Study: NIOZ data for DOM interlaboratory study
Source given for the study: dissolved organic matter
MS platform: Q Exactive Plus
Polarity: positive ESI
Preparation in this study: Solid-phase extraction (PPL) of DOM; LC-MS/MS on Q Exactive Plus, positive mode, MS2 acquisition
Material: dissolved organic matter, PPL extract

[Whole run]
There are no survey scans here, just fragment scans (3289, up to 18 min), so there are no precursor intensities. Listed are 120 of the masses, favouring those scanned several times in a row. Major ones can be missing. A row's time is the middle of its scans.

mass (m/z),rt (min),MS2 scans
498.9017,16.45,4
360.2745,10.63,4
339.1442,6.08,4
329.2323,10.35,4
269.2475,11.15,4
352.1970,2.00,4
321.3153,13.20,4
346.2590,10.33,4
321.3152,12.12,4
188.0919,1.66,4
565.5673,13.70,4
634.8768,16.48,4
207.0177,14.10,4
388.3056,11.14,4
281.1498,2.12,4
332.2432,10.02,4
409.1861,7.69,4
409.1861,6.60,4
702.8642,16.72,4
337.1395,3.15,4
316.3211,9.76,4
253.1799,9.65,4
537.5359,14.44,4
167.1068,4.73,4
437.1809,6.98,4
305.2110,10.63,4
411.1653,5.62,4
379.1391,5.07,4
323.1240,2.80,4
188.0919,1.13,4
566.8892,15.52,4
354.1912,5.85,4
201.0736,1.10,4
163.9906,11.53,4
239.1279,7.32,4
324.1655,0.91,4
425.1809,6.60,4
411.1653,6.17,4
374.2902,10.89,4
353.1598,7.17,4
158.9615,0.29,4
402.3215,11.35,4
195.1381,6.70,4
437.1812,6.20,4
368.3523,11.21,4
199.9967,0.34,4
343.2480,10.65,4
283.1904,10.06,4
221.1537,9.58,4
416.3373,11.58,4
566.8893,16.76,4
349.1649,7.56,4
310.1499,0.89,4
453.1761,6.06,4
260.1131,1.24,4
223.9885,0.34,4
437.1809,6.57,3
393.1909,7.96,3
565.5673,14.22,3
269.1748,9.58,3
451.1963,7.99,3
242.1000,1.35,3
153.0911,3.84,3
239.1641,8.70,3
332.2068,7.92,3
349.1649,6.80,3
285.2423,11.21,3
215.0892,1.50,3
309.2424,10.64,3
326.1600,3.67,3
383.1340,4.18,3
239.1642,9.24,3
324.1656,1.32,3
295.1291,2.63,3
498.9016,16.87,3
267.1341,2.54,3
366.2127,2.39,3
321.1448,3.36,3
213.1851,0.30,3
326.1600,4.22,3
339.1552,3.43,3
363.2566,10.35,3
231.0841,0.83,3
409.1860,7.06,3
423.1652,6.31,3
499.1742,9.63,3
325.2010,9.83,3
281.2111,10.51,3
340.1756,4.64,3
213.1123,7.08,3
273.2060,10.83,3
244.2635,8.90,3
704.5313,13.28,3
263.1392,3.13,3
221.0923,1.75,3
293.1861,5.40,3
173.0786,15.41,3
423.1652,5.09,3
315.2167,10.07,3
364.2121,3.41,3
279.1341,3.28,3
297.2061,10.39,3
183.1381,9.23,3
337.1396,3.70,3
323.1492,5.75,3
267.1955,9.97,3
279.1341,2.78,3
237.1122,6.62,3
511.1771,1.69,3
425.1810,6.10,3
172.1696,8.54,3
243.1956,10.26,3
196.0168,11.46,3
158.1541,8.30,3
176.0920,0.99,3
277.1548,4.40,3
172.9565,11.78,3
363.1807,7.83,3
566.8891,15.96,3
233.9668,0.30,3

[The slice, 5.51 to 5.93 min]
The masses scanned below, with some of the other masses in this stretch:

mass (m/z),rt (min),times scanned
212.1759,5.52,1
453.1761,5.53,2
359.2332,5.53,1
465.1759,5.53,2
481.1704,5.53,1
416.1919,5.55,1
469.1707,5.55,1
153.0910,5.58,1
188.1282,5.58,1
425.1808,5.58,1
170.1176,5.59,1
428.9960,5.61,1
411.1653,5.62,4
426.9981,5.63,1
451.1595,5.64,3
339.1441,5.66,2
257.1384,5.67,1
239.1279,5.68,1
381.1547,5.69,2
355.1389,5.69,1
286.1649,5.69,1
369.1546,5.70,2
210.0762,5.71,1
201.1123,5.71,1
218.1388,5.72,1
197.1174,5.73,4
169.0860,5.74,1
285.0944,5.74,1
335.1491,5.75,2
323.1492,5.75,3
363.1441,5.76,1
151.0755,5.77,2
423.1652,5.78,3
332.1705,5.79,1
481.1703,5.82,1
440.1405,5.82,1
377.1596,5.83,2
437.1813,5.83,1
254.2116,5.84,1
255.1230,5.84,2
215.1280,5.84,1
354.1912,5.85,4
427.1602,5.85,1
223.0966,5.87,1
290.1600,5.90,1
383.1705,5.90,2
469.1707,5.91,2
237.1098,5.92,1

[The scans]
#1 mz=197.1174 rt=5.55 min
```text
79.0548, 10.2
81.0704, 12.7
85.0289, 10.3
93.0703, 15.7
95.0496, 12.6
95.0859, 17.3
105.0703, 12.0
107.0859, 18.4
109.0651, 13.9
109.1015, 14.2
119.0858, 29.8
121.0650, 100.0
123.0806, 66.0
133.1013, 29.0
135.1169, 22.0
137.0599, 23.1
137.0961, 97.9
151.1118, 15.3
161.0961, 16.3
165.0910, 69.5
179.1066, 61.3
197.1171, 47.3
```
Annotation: The ion is C11H17O3+.
Peak formulas, by exact mass: 79.0548 = C6H7+; 81.0704 = C6H9+; 85.0289 = C4H5O2+; 93.0703 = C7H9+; 95.0496 = C6H7O+; 95.0859 = C7H11+; 105.0703 = C8H9+ (C3H8O3 lost); 107.0859 = C8H11+ (C3H6O3 lost); 109.0651 = C7H9O+ (C4H8O2 lost); 109.1015 = C8H13+ (C3H4O3 lost); 119.0858 = C9H11+ (C2H6O3 lost); 121.0650 = C8H9O+ (C3H8O2 lost); 123.0806 = C8H11O+ (C3H6O2 lost); 133.1013 = C10H13+ (CH2O2 + H2O lost); 135.1169 = C10H15+ (CH2O3 lost); 137.0599 = C8H9O2+ (C3H8O lost); 137.0961 = C9H13O+ (C2H4O2 lost); 151.1118 = C10H15O+ (CH2O2 lost); 161.0961 = C11H13O+ (2 H2O lost); 165.0910 = C10H13O2+ (CH4O lost); 179.1066 = C11H15O2+ (H2O lost); 197.1171 = C11H17O3+ (precursor)

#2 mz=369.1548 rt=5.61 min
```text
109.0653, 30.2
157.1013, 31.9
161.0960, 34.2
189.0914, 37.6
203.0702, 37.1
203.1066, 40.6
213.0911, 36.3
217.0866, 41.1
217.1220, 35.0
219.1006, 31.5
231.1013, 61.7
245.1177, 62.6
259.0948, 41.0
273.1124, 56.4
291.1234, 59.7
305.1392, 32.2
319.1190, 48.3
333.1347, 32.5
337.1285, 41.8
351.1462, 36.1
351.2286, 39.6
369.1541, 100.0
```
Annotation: Likely formula C18H24O8 ([M+H]+, ion C18H25O8+).
Peak formulas, by exact mass: 109.0653 = C7H9O+; 157.1013 = C12H13+; 161.0960 = C11H13O+; 189.0914 = C12H13O2+; 203.0702 = C12H11O3+; 203.1066 = C13H15O2+; 217.0866 = C13H13O3+; 245.1177 = C15H17O3+; 273.1124 = C16H17O4+; 291.1234 = C16H19O5+ (C2H6O3 lost); 305.1392 = C17H21O5+ (CH2O2 + H2O lost); 319.1190 = C17H19O6+; 333.1347 = C18H21O6+ (2 H2O lost); 337.1285 = C17H21O7+ (CH4O lost); 369.1541 = C18H25O8+ (precursor)

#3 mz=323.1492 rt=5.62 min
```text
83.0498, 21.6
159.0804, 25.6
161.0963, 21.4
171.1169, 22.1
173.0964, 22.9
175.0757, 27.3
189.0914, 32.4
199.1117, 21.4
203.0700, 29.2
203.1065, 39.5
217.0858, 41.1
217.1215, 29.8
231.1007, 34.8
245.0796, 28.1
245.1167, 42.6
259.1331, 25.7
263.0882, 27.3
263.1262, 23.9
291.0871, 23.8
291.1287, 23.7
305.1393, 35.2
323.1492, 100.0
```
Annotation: Likely formula C17H22O6 ([M+H]+, ion C17H23O6+).
Peak formulas, by exact mass: 83.0498 = C5H7O+; 159.0804 = C11H11O+; 161.0963 = C11H13O+; 171.1169 = C13H15+; 173.0964 = C12H13O+; 175.0757 = C11H11O2+; 189.0914 = C12H13O2+; 199.1117 = C14H15O+; 203.0700 = C12H11O3+; 203.1065 = C13H15O2+; 217.0858 = C13H13O3+; 259.1331 = C16H19O3+ (CH2O2 + H2O lost); 305.1393 = C17H21O5+ (H2O lost); 323.1492 = C17H23O6+ (precursor)

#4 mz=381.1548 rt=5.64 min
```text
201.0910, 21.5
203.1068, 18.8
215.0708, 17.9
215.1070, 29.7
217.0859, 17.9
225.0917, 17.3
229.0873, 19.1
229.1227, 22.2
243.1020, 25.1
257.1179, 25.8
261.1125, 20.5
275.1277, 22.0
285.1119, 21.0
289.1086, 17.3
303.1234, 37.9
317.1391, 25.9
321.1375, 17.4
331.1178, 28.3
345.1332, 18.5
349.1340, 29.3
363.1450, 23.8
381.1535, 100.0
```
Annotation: Likely formula C19H24O8 ([M+H]+, ion C19H25O8+).
Peak formulas, by exact mass: 201.0910 = C13H13O2+; 203.1068 = C13H15O2+; 215.0708 = C13H11O3+; 215.1070 = C14H15O2+; 217.0859 = C13H13O3+; 229.0873 = C14H13O3+; 229.1227 = C15H17O2+; 243.1020 = C15H15O3+; 257.1179 = C16H17O3+; 261.1125 = C15H17O4+; 289.1086 = C16H17O5+ (C3H8O3 lost); 303.1234 = C17H19O5+ (C2H6O3 lost); 317.1391 = C18H21O5+ (CH2O2 + H2O lost); 331.1178 = C18H19O6+; 363.1450 = C19H23O7+ (H2O lost); 381.1535 = C19H25O8+ (precursor)

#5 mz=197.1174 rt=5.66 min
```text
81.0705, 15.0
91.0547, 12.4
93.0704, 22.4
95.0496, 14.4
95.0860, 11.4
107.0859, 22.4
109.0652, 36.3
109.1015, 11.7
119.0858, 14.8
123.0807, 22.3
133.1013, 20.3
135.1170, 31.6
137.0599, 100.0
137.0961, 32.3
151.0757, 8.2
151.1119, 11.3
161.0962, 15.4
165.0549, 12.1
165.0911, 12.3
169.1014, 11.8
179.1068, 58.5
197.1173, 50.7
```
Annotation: The ion is C11H17O3+.
Peak formulas, by exact mass: 81.0705 = C6H9+; 91.0547 = C7H7+; 93.0704 = C7H9+; 95.0496 = C6H7O+; 95.0860 = C7H11+; 107.0859 = C8H11+ (C3H6O3 lost); 109.0652 = C7H9O+ (C4H8O2 lost); 109.1015 = C8H13+ (C3H4O3 lost); 119.0858 = C9H11+ (C2H6O3 lost); 123.0807 = C8H11O+ (C3H6O2 lost); 133.1013 = C10H13+ (CH2O2 + H2O lost); 135.1170 = C10H15+ (CH2O3 lost); 137.0599 = C8H9O2+ (C3H8O lost); 137.0961 = C9H13O+ (C2H4O2 lost); 151.0757 = C9H11O2+ (C2H6O lost); 151.1119 = C10H15O+ (CH2O2 lost); 161.0962 = C11H13O+ (2 H2O lost); 165.0911 = C10H13O2+ (CH4O lost); 179.1068 = C11H15O2+ (H2O lost); 197.1173 = C11H17O3+ (precursor)

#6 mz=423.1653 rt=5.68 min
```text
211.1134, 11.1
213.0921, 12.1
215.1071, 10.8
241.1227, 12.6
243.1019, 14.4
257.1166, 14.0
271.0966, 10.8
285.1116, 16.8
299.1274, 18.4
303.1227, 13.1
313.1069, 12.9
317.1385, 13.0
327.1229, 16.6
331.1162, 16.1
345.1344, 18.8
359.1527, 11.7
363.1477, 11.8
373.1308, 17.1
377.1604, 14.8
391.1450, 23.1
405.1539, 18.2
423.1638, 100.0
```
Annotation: Likely formula C21H26O9 ([M+H]+, ion C21H27O9+).

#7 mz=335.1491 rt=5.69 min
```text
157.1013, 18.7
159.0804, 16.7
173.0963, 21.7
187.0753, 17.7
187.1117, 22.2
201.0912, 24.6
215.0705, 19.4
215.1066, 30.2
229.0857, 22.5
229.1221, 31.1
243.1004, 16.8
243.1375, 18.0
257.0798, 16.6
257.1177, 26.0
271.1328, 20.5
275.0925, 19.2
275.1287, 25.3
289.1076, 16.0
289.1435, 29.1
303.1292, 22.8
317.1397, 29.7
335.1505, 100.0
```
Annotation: The ion is C18H23O6+.
Peak formulas, by exact mass: 157.1013 = C12H13+; 159.0804 = C11H11O+; 173.0963 = C12H13O+; 187.0753 = C12H11O2+; 187.1117 = C13H15O+; 201.0912 = C13H13O2+; 215.0705 = C13H11O3+; 215.1066 = C14H15O2+; 229.1221 = C15H17O2+; 257.1177 = C16H17O3+ (C2H6O3 lost); 271.1328 = C17H19O3+ (CH2O2 + H2O lost); 275.0925 = C15H15O5+ (C3H8O lost); 275.1287 = C16H19O4+ (C2H4O2 lost); 289.1076 = C16H17O5+ (C2H6O lost); 289.1435 = C17H21O4+ (CH2O2 lost); 317.1397 = C18H21O5+ (H2O lost); 335.1505 = C18H23O6+ (precursor)

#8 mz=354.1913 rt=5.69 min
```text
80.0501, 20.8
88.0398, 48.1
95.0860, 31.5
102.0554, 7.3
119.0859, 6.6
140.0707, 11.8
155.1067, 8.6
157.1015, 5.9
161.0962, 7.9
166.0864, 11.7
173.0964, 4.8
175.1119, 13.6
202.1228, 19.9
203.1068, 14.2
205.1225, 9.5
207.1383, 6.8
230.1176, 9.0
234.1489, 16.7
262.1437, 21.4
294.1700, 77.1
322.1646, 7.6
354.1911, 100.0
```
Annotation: Likely formula C18H27NO6 ([M+H]+, ion C18H28NO6+).
Ranked candidates for C18H27NO6 [M+H]+: COC(=O)CC1C(C(C)=CC=CC(C)C(=O)OC)CNC1C(=O)OC (in silico) 0.14; not listed 0.86
Peak formulas, by exact mass: 80.0501 = C5H6N+; 88.0398 = C3H6NO2+; 95.0860 = C7H11+; 102.0554 = C4H8NO2+; 119.0859 = C9H11+; 140.0707 = C7H10NO2+; 155.1067 = C9H15O2+; 157.1015 = C12H13+; 161.0962 = C11H13O+; 166.0864 = C9H12NO2+; 173.0964 = C12H13O+; 175.1119 = C12H15O+; 202.1228 = C13H16NO+; 203.1068 = C13H15O2+; 205.1225 = C13H17O2+; 207.1383 = C13H19O2+; 234.1489 = C14H20NO2+; 262.1437 = C15H20NO3+ (C3H8O3 lost); 354.1911 = C18H28NO6+ (precursor)

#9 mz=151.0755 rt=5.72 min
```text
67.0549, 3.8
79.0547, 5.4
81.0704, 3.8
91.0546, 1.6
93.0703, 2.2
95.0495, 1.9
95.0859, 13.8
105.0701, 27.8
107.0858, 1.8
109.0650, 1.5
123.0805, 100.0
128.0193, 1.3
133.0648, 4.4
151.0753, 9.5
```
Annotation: The ion is C9H11O2+.
Peak formulas, by exact mass: 79.0547 = C6H7+ (C3H4O2 lost); 95.0859 = C7H11+ (C2O2 lost); 105.0701 = C8H9+ (CH2O2 lost); 123.0805 = C8H11O+ (CO lost); 133.0648 = C9H9O+ (H2O lost); 151.0753 = C9H11O2+ (precursor)

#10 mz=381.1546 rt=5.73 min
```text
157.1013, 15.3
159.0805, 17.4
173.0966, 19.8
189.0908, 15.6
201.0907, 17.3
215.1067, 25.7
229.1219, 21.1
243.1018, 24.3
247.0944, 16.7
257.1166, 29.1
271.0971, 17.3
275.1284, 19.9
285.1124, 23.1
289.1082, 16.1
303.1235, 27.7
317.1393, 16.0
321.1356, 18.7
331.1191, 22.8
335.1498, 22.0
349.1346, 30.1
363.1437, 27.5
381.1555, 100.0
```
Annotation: Likely formula C19H24O8 ([M+H]+, ion C19H25O8+).
Peak formulas, by exact mass: 157.1013 = C12H13+; 159.0805 = C11H11O+; 173.0966 = C12H13O+; 189.0908 = C12H13O2+; 201.0907 = C13H13O2+; 215.1067 = C14H15O2+; 243.1018 = C15H15O3+; 271.0971 = C16H15O4+; 275.1284 = C16H19O4+; 285.1124 = C17H17O4+; 289.1082 = C16H17O5+ (C3H8O3 lost); 303.1235 = C17H19O5+ (C2H6O3 lost); 317.1393 = C18H21O5+ (CH2O2 + H2O lost); 331.1191 = C18H19O6+; 335.1498 = C18H23O6+ (CH2O2 lost); 381.1555 = C19H25O8+ (precursor)

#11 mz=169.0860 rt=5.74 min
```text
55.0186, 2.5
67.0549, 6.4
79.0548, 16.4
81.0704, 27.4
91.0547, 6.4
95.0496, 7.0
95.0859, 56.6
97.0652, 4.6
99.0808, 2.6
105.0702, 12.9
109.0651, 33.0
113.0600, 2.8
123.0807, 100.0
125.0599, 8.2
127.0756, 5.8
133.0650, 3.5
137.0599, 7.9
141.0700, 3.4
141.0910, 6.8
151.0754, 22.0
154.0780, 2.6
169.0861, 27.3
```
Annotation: The ion is C9H13O3+.
Ranked candidates for C9H12O3 [M+H]+: 3-methyl-2-(3-oxobutyl)-2H-furan-5-one, CC(=O)CCC1OC(=O)C=C1C 0.04; Epoxyoxophorone, CC1(C)CC(=O)C2OC2(C)C1=O 0.04; 2-(3-oxobutyl)cyclopentane-1,3-dione, CC(=O)CCC1C(=O)CCC1=O 0.03; CC(=O)CCC1=C(C)COC1=O (in silico) 0.03; not listed 0.86
Peak formulas, by exact mass: 67.0549 = C5H7+; 79.0548 = C6H7+ (C3H6O3 lost); 81.0704 = C6H9+ (C3H4O3 lost); 91.0547 = C7H7+ (C2H6O3 lost); 95.0496 = C6H7O+ (C3H6O2 lost); 95.0859 = C7H11+ (C2H2O3 lost); 97.0652 = C6H9O+ (C3H4O2 lost); 105.0702 = C8H9+ (CH2O2 + H2O lost); 109.0651 = C7H9O+ (C2H4O2 lost); 123.0807 = C8H11O+ (CH2O2 lost); 125.0599 = C7H9O2+ (C2H4O lost); 127.0756 = C7H11O2+ (C2H2O lost); 137.0599 = C8H9O2+ (CH4O lost); 141.0910 = C8H13O2+ (CO lost); 151.0754 = C9H11O2+ (H2O lost); 169.0861 = C9H13O3+ (precursor)

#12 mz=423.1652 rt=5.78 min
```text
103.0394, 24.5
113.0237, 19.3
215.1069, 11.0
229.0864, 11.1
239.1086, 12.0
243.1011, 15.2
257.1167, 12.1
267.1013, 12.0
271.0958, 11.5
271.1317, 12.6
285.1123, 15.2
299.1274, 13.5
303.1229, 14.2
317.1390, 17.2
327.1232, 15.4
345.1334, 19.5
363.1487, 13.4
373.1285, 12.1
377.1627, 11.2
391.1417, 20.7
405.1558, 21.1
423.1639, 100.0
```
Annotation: Likely formula C21H26O9 ([M+H]+, ion C21H27O9+).
Peak formulas, by exact mass: 103.0394 = C4H7O3+; 113.0237 = C5H5O3+; 215.1069 = C14H15O2+; 229.0864 = C14H13O3+; 285.1123 = C17H17O4+; 303.1229 = C17H19O5+; 317.1390 = C18H21O5+; 327.1232 = C19H19O5+; 345.1334 = C19H21O6+ (C2H6O3 lost); 373.1285 = C20H21O7+; 405.1558 = C21H25O8+ (H2O lost); 423.1639 = C21H27O9+ (precursor)

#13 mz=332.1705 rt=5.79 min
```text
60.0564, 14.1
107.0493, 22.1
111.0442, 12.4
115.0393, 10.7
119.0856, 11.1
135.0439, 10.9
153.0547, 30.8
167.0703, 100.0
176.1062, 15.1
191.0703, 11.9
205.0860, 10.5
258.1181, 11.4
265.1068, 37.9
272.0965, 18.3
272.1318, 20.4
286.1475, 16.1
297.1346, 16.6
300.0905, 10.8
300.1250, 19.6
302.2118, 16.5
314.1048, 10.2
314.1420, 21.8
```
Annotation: Likely formula C15H22O7 ([M+NH4]+, ion C15H26NO7+).
Peak formulas, by exact mass: 107.0493 = C7H7O+; 111.0442 = C6H7O2+; 115.0393 = C5H7O3+; 119.0856 = C9H11+; 135.0439 = C8H7O2+; 153.0547 = C8H9O3+; 167.0703 = C9H11O3+; 205.0860 = C12H13O3+; 297.1346 = C15H21O6+ (H2O + NH3 lost)

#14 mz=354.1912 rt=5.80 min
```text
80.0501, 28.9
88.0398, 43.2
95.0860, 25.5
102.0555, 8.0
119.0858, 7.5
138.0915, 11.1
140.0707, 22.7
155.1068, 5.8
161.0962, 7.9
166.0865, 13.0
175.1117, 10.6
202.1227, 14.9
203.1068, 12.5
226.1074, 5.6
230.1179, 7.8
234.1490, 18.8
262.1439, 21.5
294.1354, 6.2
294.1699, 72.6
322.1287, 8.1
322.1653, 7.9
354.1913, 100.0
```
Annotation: Likely formula C18H27NO6 ([M+H]+, ion C18H28NO6+).
Ranked candidates for C18H27NO6 [M+H]+: COC(=O)CC1C(C(C)=CC=CC(C)C(=O)OC)CNC1C(=O)OC (in silico) 0.14; not listed 0.86
Peak formulas, by exact mass: 80.0501 = C5H6N+; 88.0398 = C3H6NO2+; 95.0860 = C7H11+; 102.0555 = C4H8NO2+; 119.0858 = C9H11+; 138.0915 = C8H12NO+; 140.0707 = C7H10NO2+; 155.1068 = C9H15O2+; 161.0962 = C11H13O+; 166.0865 = C9H12NO2+; 175.1117 = C12H15O+; 202.1227 = C13H16NO+; 203.1068 = C13H15O2+; 226.1074 = C11H16NO4+; 234.1490 = C14H20NO2+; 262.1439 = C15H20NO3+ (C3H8O3 lost); 294.1354 = C15H20NO5+ (C3H8O lost); 322.1653 = C17H24NO5+ (CH4O lost); 354.1913 = C18H28NO6+ (precursor)

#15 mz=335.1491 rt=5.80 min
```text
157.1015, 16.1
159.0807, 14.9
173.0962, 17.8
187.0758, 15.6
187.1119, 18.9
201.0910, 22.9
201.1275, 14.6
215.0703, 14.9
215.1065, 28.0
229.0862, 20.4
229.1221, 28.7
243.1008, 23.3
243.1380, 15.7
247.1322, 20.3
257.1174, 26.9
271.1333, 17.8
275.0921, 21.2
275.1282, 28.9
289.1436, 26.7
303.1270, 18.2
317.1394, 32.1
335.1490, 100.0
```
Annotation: The ion is C18H23O6+.
Peak formulas, by exact mass: 157.1015 = C12H13+; 159.0807 = C11H11O+; 173.0962 = C12H13O+; 187.0758 = C12H11O2+; 187.1119 = C13H15O+; 201.0910 = C13H13O2+; 201.1275 = C14H17O+; 215.0703 = C13H11O3+; 215.1065 = C14H15O2+; 229.0862 = C14H13O3+; 229.1221 = C15H17O2+; 243.1380 = C16H19O2+ (C2H4O4 lost); 257.1174 = C16H17O3+ (C2H6O3 lost); 271.1333 = C17H19O3+ (CH2O2 + H2O lost); 275.0921 = C15H15O5+ (C3H8O lost); 275.1282 = C16H19O4+ (C2H4O2 lost); 289.1436 = C17H21O4+ (CH2O2 lost); 317.1394 = C18H21O5+ (H2O lost); 335.1490 = C18H23O6+ (precursor)

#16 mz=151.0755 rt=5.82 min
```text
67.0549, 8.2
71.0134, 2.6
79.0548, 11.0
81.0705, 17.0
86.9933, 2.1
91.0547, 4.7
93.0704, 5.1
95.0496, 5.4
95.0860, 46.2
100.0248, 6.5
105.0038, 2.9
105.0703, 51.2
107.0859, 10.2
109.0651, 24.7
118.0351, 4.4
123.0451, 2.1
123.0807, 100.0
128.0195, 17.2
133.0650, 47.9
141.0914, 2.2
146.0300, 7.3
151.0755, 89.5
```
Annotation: The ion is C9H11O2+.
Peak formulas, by exact mass: 67.0549 = C5H7+ (C4H4O2 lost); 79.0548 = C6H7+ (C3H4O2 lost); 81.0705 = C6H9+ (C3H2O2 lost); 91.0547 = C7H7+ (C2H4O2 lost); 93.0704 = C7H9+ (C2H2O2 lost); 95.0496 = C6H7O+ (C3H4O lost); 95.0860 = C7H11+ (C2O2 lost); 105.0703 = C8H9+ (CH2O2 lost); 107.0859 = C8H11+ (CO2 lost); 109.0651 = C7H9O+ (C2H2O lost); 123.0807 = C8H11O+ (CO lost); 133.0650 = C9H9O+ (H2O lost); 151.0755 = C9H11O2+ (precursor)

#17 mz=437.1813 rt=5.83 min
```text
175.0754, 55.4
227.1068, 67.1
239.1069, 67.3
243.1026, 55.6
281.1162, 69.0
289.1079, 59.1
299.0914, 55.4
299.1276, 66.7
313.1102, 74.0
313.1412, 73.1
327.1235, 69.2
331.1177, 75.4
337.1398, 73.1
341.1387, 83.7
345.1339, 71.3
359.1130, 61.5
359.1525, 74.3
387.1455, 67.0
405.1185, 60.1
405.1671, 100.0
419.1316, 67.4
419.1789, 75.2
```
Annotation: The ion is C22H29O9+. A better scan would help confirm this.
Peak formulas, by exact mass: 175.0754 = C11H11O2+; 227.1068 = C15H15O2+; 239.1069 = C16H15O2+; 243.1026 = C15H15O3+; 289.1079 = C16H17O5+; 327.1235 = C19H19O5+; 341.1387 = C20H21O5+; 345.1339 = C19H21O6+ (C3H8O3 lost); 359.1130 = C19H19O7+; 387.1455 = C21H23O7+

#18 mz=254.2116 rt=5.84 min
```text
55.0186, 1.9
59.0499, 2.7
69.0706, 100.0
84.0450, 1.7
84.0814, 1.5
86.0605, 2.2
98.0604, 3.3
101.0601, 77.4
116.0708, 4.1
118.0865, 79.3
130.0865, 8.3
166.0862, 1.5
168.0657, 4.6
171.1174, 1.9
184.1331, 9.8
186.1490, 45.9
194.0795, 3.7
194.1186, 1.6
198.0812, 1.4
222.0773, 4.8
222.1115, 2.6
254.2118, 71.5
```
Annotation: The ion is C15H28NO2+.
Peak formulas, by exact mass: 69.0706 = C5H9+; 101.0601 = C5H9O2+; 116.0708 = C5H10NO2+; 118.0865 = C5H12NO2+; 130.0865 = C6H12NO2+; 184.1331 = C10H18NO2+ (C5H10 lost); 186.1490 = C10H20NO2+ (C5H8 lost); 254.2118 = C15H28NO2+ (precursor)

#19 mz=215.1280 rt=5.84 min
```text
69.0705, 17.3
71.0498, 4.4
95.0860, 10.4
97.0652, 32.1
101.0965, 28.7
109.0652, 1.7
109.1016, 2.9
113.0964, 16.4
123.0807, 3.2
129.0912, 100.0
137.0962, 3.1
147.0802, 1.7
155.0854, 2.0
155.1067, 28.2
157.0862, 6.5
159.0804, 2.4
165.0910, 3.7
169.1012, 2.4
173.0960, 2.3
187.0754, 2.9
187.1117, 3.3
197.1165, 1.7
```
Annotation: The ion is C11H19O4+.
Peak formulas, by exact mass: 69.0705 = C5H9+; 71.0498 = C4H7O+; 95.0860 = C7H11+; 97.0652 = C6H9O+; 101.0965 = C6H13O+; 113.0964 = C7H13O+; 129.0912 = C7H13O2+ (C4H6O2 lost); 155.1067 = C9H15O2+ (C2H4O2 lost); 157.0862 = C8H13O3+ (C3H6O lost)

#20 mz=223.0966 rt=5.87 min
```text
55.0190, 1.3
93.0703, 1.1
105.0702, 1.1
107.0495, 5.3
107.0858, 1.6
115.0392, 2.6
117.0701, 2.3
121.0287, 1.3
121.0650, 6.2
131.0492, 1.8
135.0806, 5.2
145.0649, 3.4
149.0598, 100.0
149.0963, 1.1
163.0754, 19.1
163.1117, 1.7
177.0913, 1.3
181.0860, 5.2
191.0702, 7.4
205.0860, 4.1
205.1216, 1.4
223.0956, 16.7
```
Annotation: The ion is C12H15O4+.
Peak formulas, by exact mass: 107.0495 = C7H7O+; 121.0650 = C8H9O+; 135.0806 = C9H11O+ (C3H4O3 lost); 149.0598 = C9H9O2+ (C3H6O2 lost); 163.0754 = C10H11O2+ (C2H4O2 lost); 181.0860 = C10H13O3+ (C2H2O lost); 191.0702 = C11H11O3+ (CH4O lost); 205.0860 = C12H13O3+ (H2O lost); 223.0956 = C12H15O4+ (precursor)

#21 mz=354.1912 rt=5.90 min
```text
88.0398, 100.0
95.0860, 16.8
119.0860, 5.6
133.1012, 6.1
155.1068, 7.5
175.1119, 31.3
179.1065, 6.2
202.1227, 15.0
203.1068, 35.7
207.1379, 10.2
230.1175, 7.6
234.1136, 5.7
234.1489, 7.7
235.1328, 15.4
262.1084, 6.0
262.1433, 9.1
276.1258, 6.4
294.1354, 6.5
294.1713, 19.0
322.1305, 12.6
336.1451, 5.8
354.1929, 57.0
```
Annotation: Likely formula C18H27NO6 ([M+H]+, ion C18H28NO6+).
Ranked candidates for C18H27NO6 [M+H]+: COC(=O)CC1C(C(C)=CC=CC(C)C(=O)OC)CNC1C(=O)OC (in silico) 0.14; not listed 0.86
Peak formulas, by exact mass: 88.0398 = C3H6NO2+; 95.0860 = C7H11+; 119.0860 = C9H11+; 133.1012 = C10H13+; 155.1068 = C9H15O2+; 175.1119 = C12H15O+; 179.1065 = C11H15O2+; 202.1227 = C13H16NO+; 203.1068 = C13H15O2+; 207.1379 = C13H19O2+; 234.1136 = C13H16NO3+; 234.1489 = C14H20NO2+; 235.1328 = C14H19O3+; 294.1354 = C15H20NO5+ (C3H8O lost); 294.1713 = C16H24NO4+ (C2H4O2 lost); 354.1929 = C18H28NO6+ (precursor)

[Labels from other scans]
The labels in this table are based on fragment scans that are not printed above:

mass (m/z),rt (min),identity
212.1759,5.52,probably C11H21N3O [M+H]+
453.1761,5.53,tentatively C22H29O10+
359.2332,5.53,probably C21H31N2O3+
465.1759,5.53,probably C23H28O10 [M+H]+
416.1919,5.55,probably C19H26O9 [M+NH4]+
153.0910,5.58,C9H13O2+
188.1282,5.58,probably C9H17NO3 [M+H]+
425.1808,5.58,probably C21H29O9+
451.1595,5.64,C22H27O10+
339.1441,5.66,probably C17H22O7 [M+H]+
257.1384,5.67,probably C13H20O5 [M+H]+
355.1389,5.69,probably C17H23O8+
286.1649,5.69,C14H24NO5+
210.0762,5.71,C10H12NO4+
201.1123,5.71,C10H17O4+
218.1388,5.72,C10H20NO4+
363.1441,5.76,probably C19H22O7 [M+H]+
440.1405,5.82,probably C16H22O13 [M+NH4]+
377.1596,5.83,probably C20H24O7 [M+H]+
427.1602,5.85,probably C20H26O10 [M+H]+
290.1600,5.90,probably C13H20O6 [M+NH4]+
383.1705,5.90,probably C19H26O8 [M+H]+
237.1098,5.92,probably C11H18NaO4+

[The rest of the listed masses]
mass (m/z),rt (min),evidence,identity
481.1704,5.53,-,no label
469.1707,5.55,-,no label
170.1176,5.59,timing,probably [M+H-H2O]+ of the molecule that gives 188.1282 (C9H17NO3)
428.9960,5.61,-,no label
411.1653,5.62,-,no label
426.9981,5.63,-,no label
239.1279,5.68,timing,probably [M+H-H2O]+ of the molecule that gives 257.1384 (C13H20O5)
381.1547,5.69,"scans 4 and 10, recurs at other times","probably C19H24O8 [M+H]+ (perhaps background, or a peak's tail)"
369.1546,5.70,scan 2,probably C18H24O8 [M+H]+
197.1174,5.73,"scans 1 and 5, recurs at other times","C11H17O3+ (perhaps background, or a peak's tail)"
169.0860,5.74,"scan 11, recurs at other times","C9H13O3+ (perhaps background, or a peak's tail)"
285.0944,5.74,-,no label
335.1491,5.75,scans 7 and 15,C18H23O6+
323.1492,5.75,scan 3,probably C17H22O6 [M+H]+
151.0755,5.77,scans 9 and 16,C9H11O2+
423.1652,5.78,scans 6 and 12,probably C21H26O9 [M+H]+
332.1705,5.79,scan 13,probably C15H22O7 [M+NH4]+
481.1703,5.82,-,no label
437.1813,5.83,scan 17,probably C22H29O9+
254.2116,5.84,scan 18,C15H28NO2+
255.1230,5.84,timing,probably [M+H-H2O]+ of the molecule that gives 290.1600 (C13H20O6)
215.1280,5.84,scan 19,C11H19O4+
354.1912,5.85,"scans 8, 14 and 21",probably C18H27NO6 [M+H]+
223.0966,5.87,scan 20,C12H15O4+
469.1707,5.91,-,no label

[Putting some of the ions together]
- At 5.58 min, 2 masses probably come from one molecule, C9H17NO3: 188.1282 [M+H]+ and 170.1176 [M+H-H2O]+.
- At 5.67 min, 2 masses probably come from one molecule, C13H20O5: 257.1384 [M+H]+ and 239.1279 [M+H-H2O]+.
- At 5.90 min, 2 masses probably come from one molecule, C13H20O6: 290.1600 [M+NH4]+ and 255.1230 [M+H-H2O]+.